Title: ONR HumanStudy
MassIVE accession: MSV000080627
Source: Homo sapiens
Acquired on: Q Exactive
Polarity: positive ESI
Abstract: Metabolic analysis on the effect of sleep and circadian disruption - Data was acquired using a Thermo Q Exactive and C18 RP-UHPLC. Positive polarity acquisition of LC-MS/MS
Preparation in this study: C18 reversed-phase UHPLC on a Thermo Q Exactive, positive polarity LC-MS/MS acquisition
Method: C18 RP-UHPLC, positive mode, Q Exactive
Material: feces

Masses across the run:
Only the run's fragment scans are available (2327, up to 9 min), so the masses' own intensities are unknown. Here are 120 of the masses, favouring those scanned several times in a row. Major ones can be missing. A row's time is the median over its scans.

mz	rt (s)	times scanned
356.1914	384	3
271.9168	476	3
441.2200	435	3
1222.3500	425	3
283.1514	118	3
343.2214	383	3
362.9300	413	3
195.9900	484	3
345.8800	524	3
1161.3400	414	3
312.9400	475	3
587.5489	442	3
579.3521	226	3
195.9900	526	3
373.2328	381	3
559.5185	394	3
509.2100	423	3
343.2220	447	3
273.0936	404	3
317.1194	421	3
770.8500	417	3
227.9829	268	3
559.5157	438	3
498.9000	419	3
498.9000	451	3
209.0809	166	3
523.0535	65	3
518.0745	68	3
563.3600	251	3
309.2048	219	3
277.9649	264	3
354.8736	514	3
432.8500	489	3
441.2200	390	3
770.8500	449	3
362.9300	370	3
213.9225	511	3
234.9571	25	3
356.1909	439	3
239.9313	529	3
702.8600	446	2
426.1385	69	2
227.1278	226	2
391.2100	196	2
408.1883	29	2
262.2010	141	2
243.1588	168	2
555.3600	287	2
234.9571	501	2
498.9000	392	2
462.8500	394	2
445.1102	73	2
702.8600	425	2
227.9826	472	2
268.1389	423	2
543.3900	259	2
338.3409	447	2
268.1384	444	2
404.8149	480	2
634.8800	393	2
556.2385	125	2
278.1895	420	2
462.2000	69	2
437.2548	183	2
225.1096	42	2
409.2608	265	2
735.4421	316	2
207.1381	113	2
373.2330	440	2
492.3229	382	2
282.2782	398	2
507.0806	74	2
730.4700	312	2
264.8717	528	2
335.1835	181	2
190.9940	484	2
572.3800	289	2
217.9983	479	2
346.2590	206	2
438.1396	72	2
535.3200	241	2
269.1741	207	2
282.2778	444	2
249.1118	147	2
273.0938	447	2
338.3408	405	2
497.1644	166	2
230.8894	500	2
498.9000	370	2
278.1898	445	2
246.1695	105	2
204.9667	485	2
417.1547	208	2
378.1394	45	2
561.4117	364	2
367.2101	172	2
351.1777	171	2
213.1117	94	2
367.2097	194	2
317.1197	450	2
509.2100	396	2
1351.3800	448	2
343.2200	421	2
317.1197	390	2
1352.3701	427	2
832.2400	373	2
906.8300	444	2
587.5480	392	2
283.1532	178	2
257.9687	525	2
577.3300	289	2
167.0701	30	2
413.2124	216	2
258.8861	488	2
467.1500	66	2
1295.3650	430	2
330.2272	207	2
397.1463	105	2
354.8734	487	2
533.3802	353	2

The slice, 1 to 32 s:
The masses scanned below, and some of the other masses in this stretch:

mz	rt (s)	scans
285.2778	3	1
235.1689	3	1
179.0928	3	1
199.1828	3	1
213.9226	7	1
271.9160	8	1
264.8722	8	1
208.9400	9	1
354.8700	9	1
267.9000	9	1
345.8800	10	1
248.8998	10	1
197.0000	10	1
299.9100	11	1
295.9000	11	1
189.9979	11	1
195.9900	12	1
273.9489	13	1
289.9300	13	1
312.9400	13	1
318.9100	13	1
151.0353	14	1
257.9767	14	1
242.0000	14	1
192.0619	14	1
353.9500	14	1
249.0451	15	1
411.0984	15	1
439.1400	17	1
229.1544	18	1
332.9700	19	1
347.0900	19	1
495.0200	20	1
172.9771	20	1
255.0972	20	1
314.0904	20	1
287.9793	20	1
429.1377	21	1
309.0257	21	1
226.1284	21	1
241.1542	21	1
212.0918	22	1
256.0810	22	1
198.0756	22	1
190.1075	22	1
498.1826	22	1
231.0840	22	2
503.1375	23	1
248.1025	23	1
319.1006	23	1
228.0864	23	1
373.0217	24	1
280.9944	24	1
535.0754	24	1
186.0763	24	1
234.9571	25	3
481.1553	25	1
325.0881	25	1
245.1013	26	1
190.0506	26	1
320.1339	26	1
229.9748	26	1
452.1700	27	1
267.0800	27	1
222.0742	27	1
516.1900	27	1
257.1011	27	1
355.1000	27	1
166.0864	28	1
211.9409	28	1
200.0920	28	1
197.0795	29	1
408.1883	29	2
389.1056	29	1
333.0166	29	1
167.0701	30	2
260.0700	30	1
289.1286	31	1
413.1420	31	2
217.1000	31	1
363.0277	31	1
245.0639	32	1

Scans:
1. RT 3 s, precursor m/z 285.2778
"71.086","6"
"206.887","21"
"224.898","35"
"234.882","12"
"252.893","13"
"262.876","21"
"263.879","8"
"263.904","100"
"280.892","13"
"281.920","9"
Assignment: Reads as inorganic or metal-containing ion.

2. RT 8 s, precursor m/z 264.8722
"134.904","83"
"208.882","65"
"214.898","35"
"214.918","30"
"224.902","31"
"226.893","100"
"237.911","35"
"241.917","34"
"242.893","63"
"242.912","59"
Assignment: Reads as inorganic or metal-containing ion. A better scan would help confirm this.

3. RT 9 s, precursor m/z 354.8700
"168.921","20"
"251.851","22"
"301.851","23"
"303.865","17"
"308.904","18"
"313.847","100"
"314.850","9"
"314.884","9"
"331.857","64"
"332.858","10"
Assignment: Reads as inorganic or metal-containing ion.

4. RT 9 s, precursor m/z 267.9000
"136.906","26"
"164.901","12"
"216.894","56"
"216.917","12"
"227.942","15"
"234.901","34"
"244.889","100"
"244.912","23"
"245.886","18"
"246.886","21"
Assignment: Reads as inorganic or metal-containing ion.

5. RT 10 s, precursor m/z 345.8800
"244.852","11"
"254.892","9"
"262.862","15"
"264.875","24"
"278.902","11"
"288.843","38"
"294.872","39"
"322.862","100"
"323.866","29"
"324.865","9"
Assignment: Reads as inorganic or metal-containing ion.

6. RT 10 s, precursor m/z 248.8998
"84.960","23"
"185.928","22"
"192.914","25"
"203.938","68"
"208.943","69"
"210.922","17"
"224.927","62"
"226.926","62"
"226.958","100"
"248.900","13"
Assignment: Reads as inorganic or metal-containing ion.

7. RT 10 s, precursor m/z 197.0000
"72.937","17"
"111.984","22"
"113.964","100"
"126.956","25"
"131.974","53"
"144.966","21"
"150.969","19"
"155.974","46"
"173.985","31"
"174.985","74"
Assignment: Likely iron adduct ion: FeC4H10N2O2Na+.

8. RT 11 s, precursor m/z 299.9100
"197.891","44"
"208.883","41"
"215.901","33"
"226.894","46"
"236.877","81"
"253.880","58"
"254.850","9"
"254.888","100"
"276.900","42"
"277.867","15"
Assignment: Reads as inorganic or metal-containing ion.

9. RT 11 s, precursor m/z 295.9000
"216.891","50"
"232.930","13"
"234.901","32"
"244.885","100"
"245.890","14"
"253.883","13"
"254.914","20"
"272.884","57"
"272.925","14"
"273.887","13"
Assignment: Reads as inorganic or metal-containing ion.

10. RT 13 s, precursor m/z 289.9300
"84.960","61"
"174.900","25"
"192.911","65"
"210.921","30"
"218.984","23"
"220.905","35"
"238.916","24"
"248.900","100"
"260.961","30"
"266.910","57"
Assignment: Reads as inorganic or metal-containing ion.

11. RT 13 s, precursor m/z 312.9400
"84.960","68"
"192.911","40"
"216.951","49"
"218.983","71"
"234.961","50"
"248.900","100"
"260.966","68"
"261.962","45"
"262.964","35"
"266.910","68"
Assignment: Reads as inorganic or metal-containing ion.

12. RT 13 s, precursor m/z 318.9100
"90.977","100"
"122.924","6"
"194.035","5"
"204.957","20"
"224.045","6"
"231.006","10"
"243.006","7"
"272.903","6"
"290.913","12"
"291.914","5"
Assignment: Reads as inorganic or metal-containing ion.

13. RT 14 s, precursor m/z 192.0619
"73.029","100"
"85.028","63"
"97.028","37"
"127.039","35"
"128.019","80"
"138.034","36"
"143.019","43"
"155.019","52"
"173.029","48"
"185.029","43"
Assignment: By mass alone: 85.028 C4H5O2+, 73.029 C3H5O2+.

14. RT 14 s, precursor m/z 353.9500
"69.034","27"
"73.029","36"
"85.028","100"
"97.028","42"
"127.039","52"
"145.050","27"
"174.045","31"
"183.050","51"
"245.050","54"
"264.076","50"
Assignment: By mass alone: 85.028 C4H5O2+, 73.029 C3H5O2+.

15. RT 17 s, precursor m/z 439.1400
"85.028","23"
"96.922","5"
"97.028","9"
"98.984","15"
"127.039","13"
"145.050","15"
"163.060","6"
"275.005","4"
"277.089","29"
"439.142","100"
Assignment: C15H28NaO13+; most likely C15H28O13 as [M+Na]+. No structure assigned.
Peak formulas, by exact mass:
- 85.028 = C4H5O2+
- 97.028 = C5H5O2+
- 127.039 = C6H7O3+
- 145.050 = C6H9O4+
- 163.060 = C6H11O5+
- 277.089 = C9H18NaO8+
- 439.142 = C15H28NaO13+ precursor

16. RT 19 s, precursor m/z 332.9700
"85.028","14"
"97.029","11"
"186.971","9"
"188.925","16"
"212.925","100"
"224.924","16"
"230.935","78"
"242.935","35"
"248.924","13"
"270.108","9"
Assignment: Reads as inorganic or metal-containing ion.

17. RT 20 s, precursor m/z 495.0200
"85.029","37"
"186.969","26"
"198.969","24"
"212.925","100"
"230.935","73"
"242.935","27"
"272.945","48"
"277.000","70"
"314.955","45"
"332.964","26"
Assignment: Reads as inorganic or metal-containing ion.

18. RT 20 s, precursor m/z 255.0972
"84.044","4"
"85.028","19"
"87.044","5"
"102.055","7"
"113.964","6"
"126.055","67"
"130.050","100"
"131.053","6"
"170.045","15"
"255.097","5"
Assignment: Ion formula C11H15N2O5+; adduct and structure open.
Peak formulas, by exact mass:
- 84.044 = C4H6NO+
- 85.028 = C4H5O2+
- 87.044 = C4H7O2+
- 102.055 = C4H8NO2+
- 126.055 = C6H8NO2+
- 130.050 = C5H8NO3+
- 170.045 = C7H8NO4+ (loss of C4H7NO)
- 255.097 = C11H15N2O5+ precursor

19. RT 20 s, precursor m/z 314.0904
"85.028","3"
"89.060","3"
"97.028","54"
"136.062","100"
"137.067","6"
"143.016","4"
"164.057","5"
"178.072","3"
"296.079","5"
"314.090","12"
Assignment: Formula C11H15N5O4S, ion [M+H]+. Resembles 5'-Deoxy-5'-(methylsulfinyl)adenosine (S(C)(=O)CC1OC(n2cnc3c(N)ncnc32)C(O)C1O) but not peak for peak; possibly an isomer.
Peak formulas, by exact mass:
- 97.028 = C5H5O2+
- 143.016 = C6H7O2S+
- 164.057 = C6H6N5O+
- 178.072 = C7H8N5O+
- 314.090 = C11H16N5O4S+ precursor

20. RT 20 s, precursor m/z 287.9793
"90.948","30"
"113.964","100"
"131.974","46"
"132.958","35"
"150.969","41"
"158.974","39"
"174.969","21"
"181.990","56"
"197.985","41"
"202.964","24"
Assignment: Reads as inorganic or metal-containing ion.

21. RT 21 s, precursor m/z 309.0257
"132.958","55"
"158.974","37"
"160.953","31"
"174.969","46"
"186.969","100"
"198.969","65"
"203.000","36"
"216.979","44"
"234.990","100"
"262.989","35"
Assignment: Reads as inorganic or metal-containing ion.

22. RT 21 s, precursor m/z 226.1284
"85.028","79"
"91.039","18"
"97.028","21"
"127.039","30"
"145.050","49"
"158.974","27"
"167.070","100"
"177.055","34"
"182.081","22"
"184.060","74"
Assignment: C8H20NO6+; most likely C8H16O6 as [M+NH4]+. No structure assigned. Much of the strong signal is not assigned to this ion.

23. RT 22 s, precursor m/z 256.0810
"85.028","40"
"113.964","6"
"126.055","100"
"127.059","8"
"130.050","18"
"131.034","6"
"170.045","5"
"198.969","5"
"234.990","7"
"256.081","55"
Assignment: Ion formula C11H14NO6+; adduct and structure open.
Peak formulas, by exact mass:
- 85.028 = C4H5O2+
- 126.055 = C6H8NO2+
- 130.050 = C5H8NO3+
- 131.034 = C5H7O4+
- 170.045 = C7H8NO4+ (loss of C4H6O2)
- 256.081 = C11H14NO6+ precursor
Chance of each structure for C11H13NO6 [M+H]+:
- Diroximel, COC(=O)C=CC(=O)OCCN1C(=O)CCC1=O (0.34)
- 2-(3-hydroxy-2-methyl-4-oxo-1-pyridinyl)pentanedioic acid, Cc1c(O)c(=O)ccn1C(CCC(=O)O)C(=O)O (0.20)
- other (0.46)

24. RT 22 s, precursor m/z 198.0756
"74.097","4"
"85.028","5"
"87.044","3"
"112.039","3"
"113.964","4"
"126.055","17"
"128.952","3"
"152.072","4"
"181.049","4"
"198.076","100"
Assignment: Precursor loses NH3 to 181.049. Ranked ion formulas (unconfirmed): C9H12NO4+ 0.81. If right, neutral C9H11NO4, [M+H]+. Assuming C9H12NO4+: peaks explained: 181.049 C9H9O4+, 126.055 C6H8NO2+, 112.039 C5H6NO2+, 87.044 C4H7O2+, 85.028 C4H5O2+.

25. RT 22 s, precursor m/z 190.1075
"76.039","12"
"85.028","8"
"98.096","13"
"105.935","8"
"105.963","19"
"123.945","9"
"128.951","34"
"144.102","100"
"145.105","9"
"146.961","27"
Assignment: Ion formula C8H16NO4+; adduct and structure open. A better scan would help confirm this.
Peak formulas, by exact mass:
- 76.039 = C2H6NO2+
- 85.028 = C4H5O2+
- 98.096 = C6H12N+ (loss of C2H4O4)
- 144.102 = C7H14NO2+ (loss of CH2O2)

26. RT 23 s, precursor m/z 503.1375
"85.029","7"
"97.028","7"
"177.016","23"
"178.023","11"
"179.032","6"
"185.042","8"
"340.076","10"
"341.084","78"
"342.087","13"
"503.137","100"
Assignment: C19H28NaO14+; most likely C19H28O14 as [M+Na]+. No structure assigned.
Peak formulas, by exact mass:
- 85.029 = C4H5O2+
- 97.028 = C5H5O2+
- 177.016 = C7H6NaO4+
- 179.032 = C7H8NaO4+
- 185.042 = C6H10NaO5+
- 341.084 = C13H18NaO9+
- 503.137 = C19H28NaO14+ precursor
Chance of each structure for C19H28O14 [M+Na]+:
- COc1cc(O)cc(OC2OC(CO)C(O)C(O)C2O)c1OC1OC(CO)C(O)C(O)C1O (in silico) (0.11)
- COc1c(OC2OC(CO)C(O)C(O)C2O)ccc(OC2OC(CO)C(O)C(O)C2O)c1O (in silico) (0.04)
- COc1cc(OC2OC(CO)C(O)C(O)C2O)cc(O)c1OC1OC(CO)C(O)C(O)C1O (in silico) (0.04)
- other (0.81)

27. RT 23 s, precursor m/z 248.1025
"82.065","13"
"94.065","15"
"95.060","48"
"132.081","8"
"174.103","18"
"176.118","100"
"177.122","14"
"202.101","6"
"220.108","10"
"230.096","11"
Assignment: Ion formula C12H14N3O3+; adduct and structure open.
Peak formulas, by exact mass:
- 82.065 = C5H8N+
- 94.065 = C6H8N+
- 95.060 = C5H7N2+
- 132.081 = C9H10N+
- 174.103 = C10H12N3+ (loss of C2H2O3)
- 176.118 = C10H14N3+ (loss of C2O3)
- 220.108 = C11H14N3O2+ (loss of CO)

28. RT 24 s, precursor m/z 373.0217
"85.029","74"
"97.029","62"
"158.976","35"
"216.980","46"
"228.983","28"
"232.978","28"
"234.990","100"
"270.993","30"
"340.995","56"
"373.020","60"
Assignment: Precursor loses CH4O to 340.995. Ranked ion formulas (unconfirmed): C14H15O8P2+ 0.53. If right, neutral C14H14O8P2, [M+H]+. Assuming C14H15O8P2+: assigned ions: 340.995 C13H11O7P2+, 270.993 C10H9O5P2+, 234.990 C7H9O5P2+, 232.978 C7H7O5P2+, 228.983 C8H7O4P2+, 216.980 C7H7O4P2+, 97.029 C5H5O2+, 85.029 C4H5O2+.

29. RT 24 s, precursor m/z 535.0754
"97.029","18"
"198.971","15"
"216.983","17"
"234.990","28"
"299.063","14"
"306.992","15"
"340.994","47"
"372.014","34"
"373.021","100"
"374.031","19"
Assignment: Precursor loses C6H10O5 to 373.021. Ranked ion formulas (unconfirmed): C20H23O15S+ 0.11; C20H25O13P2+ 0.11.

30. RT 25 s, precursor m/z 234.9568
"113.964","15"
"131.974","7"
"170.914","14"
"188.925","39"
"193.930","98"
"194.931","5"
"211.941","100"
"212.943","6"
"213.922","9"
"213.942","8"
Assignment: Reads as inorganic or metal-containing ion.

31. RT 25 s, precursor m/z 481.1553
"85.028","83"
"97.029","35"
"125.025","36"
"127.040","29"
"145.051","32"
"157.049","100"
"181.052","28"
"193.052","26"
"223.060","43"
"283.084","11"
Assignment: Comes out with scan 26, and the two masses fit one molecule, C19H28O14, as [M+Na]+ there and [M+H]+ here. The ion is then C19H29O14+.
Peak formulas, by exact mass:
- 85.028 = C4H5O2+
- 97.029 = C5H5O2+
- 125.025 = C6H5O3+
- 127.040 = C6H7O3+
- 157.049 = C7H9O4+
- 223.060 = C11H11O5+

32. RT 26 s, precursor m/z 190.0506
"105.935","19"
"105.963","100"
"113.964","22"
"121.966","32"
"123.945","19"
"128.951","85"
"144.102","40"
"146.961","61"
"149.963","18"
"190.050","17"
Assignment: Likely iron adduct ion: FeC4H14N4O+.

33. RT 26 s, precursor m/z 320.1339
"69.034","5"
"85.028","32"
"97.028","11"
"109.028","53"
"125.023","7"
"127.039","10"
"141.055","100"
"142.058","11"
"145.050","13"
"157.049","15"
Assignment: C13H22NO8+; most likely C13H18O8 as [M+NH4]+. No structure assigned. Likely class: Organooxygen compounds.
Peak formulas, by exact mass:
- 69.034 = C4H5O+
- 85.028 = C4H5O2+
- 97.028 = C5H5O2+
- 109.028 = C6H5O2+
- 125.023 = C6H5O3+
- 127.039 = C6H7O3+
- 141.055 = C7H9O3+
- 145.050 = C6H9O4+
- 157.049 = C7H9O4+
Chance of each structure for C13H18O8 [M+NH4]+:
- Methoxybenzenediol + O-Hex, COc1cc(O)ccc1OC1OC(CO)C(O)C(O)C1O (0.26)
- COc1cc(O)cc(OC2OC(CO)C(O)C(O)C2O)c1 (0.13)
- Tachioside, COc1cc(OC2OC(CO)C(O)C(O)C2O)ccc1O (0.12)
- COc1ccc(O)c(OC2OC(CO)C(O)C(O)C2O)c1 (0.07)
- COc1c(O)cccc1OC1OC(CO)C(O)C(O)C1O (0.06)
- other (0.36)

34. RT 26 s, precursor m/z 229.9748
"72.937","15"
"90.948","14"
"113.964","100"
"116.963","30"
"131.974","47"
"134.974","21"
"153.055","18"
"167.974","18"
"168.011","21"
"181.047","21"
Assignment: Reads as inorganic or metal-containing ion.

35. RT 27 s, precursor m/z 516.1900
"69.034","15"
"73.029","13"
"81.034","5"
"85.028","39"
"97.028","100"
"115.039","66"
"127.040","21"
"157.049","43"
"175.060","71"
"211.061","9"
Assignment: Best ion formula, uncertain: C19H34NO15+.
Peak formulas, by exact mass:
- 69.034 = C4H5O+
- 73.029 = C3H5O2+
- 81.034 = C5H5O+
- 85.028 = C4H5O2+
- 97.028 = C5H5O2+
- 115.039 = C5H7O3+
- 127.040 = C6H7O3+
- 157.049 = C7H9O4+
- 175.060 = C7H11O5+
- 211.061 = C10H11O5+

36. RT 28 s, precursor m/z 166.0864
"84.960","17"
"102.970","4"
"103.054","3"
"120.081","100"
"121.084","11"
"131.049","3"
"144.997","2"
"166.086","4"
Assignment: Level 2: Phenylalanine | C9H11NO2 | [M+H]+ | NC(Cc1ccccc1)C(=O)O.
Peak formulas, by exact mass:
- 103.054 = C8H7+ (loss of CH5NO2)
- 120.081 = C8H10N+ (loss of CH2O2)
- 131.049 = C9H7O+ (loss of H2O + NH3)
- 166.086 = C9H12NO2+ precursor

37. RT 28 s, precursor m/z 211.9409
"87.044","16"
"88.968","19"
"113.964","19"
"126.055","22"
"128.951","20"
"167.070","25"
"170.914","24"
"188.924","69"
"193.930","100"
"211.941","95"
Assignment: Precursor loses H2O to 193.930, H3PO4 to 113.964.

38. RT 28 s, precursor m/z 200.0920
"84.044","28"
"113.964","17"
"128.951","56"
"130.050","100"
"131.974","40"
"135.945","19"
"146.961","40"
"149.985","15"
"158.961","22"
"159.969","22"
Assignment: C9H14NO4+; most likely C9H13NO4 as [M+H]+. No structure assigned. Much of the strong signal is not assigned to this ion.

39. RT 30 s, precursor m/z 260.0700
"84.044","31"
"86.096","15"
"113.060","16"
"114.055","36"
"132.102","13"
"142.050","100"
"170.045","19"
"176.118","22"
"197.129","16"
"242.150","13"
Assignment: By mass alone: 142.050 C6H8NO3+, 114.055 C5H8NO2+, 86.096 C5H12N+, 84.044 C4H6NO+. Ranked ion formulas (unconfirmed): C9H14N3O4S+ 0.21.

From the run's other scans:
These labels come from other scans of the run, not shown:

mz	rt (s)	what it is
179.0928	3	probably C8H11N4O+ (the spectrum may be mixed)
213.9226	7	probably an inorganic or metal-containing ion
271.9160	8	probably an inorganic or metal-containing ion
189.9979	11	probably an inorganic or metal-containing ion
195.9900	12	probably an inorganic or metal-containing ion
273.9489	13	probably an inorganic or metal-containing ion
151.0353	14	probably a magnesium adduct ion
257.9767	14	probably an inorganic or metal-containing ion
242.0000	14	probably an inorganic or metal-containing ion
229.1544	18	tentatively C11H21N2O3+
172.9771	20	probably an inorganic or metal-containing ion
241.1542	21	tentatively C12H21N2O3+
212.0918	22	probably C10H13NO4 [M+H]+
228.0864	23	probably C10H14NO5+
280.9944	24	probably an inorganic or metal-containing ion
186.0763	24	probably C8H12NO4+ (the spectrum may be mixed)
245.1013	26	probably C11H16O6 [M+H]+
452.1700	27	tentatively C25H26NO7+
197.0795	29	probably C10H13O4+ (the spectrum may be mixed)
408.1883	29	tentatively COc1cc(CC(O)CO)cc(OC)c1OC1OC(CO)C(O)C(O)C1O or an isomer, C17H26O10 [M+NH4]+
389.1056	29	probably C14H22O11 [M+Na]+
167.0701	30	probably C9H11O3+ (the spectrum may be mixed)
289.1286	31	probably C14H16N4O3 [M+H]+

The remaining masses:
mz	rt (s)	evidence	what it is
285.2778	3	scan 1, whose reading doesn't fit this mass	not assigned
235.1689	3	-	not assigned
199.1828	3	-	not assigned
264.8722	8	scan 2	probably an inorganic or metal-containing ion
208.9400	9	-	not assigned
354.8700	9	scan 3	probably an inorganic or metal-containing ion
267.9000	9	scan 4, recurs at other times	probably an inorganic or metal-containing ion (perhaps background, or a peak's tail)
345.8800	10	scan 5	probably an inorganic or metal-containing ion
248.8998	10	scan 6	probably an inorganic or metal-containing ion
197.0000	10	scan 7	probably an iron adduct ion
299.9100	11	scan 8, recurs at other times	probably an inorganic or metal-containing ion (perhaps background, or a peak's tail)
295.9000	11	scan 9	probably an inorganic or metal-containing ion
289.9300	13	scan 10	probably an inorganic or metal-containing ion
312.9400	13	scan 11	probably an inorganic or metal-containing ion
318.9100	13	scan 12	probably an inorganic or metal-containing ion
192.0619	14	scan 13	not assigned
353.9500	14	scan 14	not assigned
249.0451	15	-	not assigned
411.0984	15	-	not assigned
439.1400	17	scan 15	probably C15H28O13 [M+Na]+
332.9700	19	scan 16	probably an inorganic or metal-containing ion
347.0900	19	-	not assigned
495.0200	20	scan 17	probably an inorganic or metal-containing ion
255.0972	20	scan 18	C11H15N2O5+
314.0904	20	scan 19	tentatively 5'-Deoxy-5'-(methylsulfinyl)adenosine or an isomer, C11H15N5O4S [M+H]+
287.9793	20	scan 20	probably an inorganic or metal-containing ion
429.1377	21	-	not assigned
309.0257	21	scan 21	probably an inorganic or metal-containing ion
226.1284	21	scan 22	probably C8H16O6 [M+NH4]+ (the spectrum may be mixed)
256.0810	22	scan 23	C11H14NO6+
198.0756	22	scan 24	not assigned
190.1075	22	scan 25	probably C8H16NO4+
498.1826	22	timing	probably [M+NH4]+ of the molecule that gives 481.1553 (C19H28O14)
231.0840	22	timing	probably [M+Na]+ of the molecule that gives 226.1284 (C8H16O6)
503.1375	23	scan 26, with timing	probably [M+Na]+ of the molecule that gives 481.1553 (C19H28O14)
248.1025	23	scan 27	C12H14N3O3+
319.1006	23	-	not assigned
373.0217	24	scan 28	not assigned
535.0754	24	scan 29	not assigned
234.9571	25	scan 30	probably an inorganic or metal-containing ion
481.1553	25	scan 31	probably C19H28O14 [M+H]+
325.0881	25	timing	probably [M+Na]+ of the molecule that gives 320.1339 (C13H18O8)
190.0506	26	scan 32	probably an iron adduct ion
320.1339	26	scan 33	probably C13H18O8 [M+NH4]+
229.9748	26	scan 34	probably an inorganic or metal-containing ion
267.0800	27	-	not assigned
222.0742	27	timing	probably [M+Na]+ of the molecule that gives 200.0920 (C9H13NO4)
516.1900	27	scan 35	tentatively C19H34NO15+
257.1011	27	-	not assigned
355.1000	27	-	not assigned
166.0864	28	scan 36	putatively Phenylalanine, C9H11NO2 [M+H]+
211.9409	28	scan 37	not assigned
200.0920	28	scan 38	probably C9H13NO4 [M+H]+ (the spectrum may be mixed)
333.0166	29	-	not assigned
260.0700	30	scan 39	not assigned
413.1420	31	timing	probably [M+Na]+ of the molecule that gives 408.1883 (tentatively COc1cc(CC(O)CO)cc(OC)c1OC1OC(CO)C(O)C(O)C1O or an isomer)
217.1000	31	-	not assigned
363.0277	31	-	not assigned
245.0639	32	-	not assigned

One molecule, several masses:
- At 21 s, 2 masses probably come from one molecule, C8H16O6: 226.1284 [M+NH4]+ and 231.0840 [M+Na]+.
- At 25 s, 3 masses probably come from one molecule, C19H28O14: 481.1553 [M+H]+, 503.1375 [M+Na]+ and 498.1826 [M+NH4]+.
- At 26 s, 2 masses probably come from one molecule, C13H18O8: 320.1339 [M+NH4]+ and 325.0881 [M+Na]+.
- At 28 s, 2 masses probably come from one molecule, C9H13NO4: 200.0920 [M+H]+ and 222.0742 [M+Na]+.
- At 29 s, 2 masses probably come from one molecule, tentatively COc1cc(CC(O)CO)cc(OC)c1OC1OC(CO)C(O)C(O)C1O or an isomer (C17H26O10): 408.1883 [M+NH4]+ and 413.1420 [M+Na]+.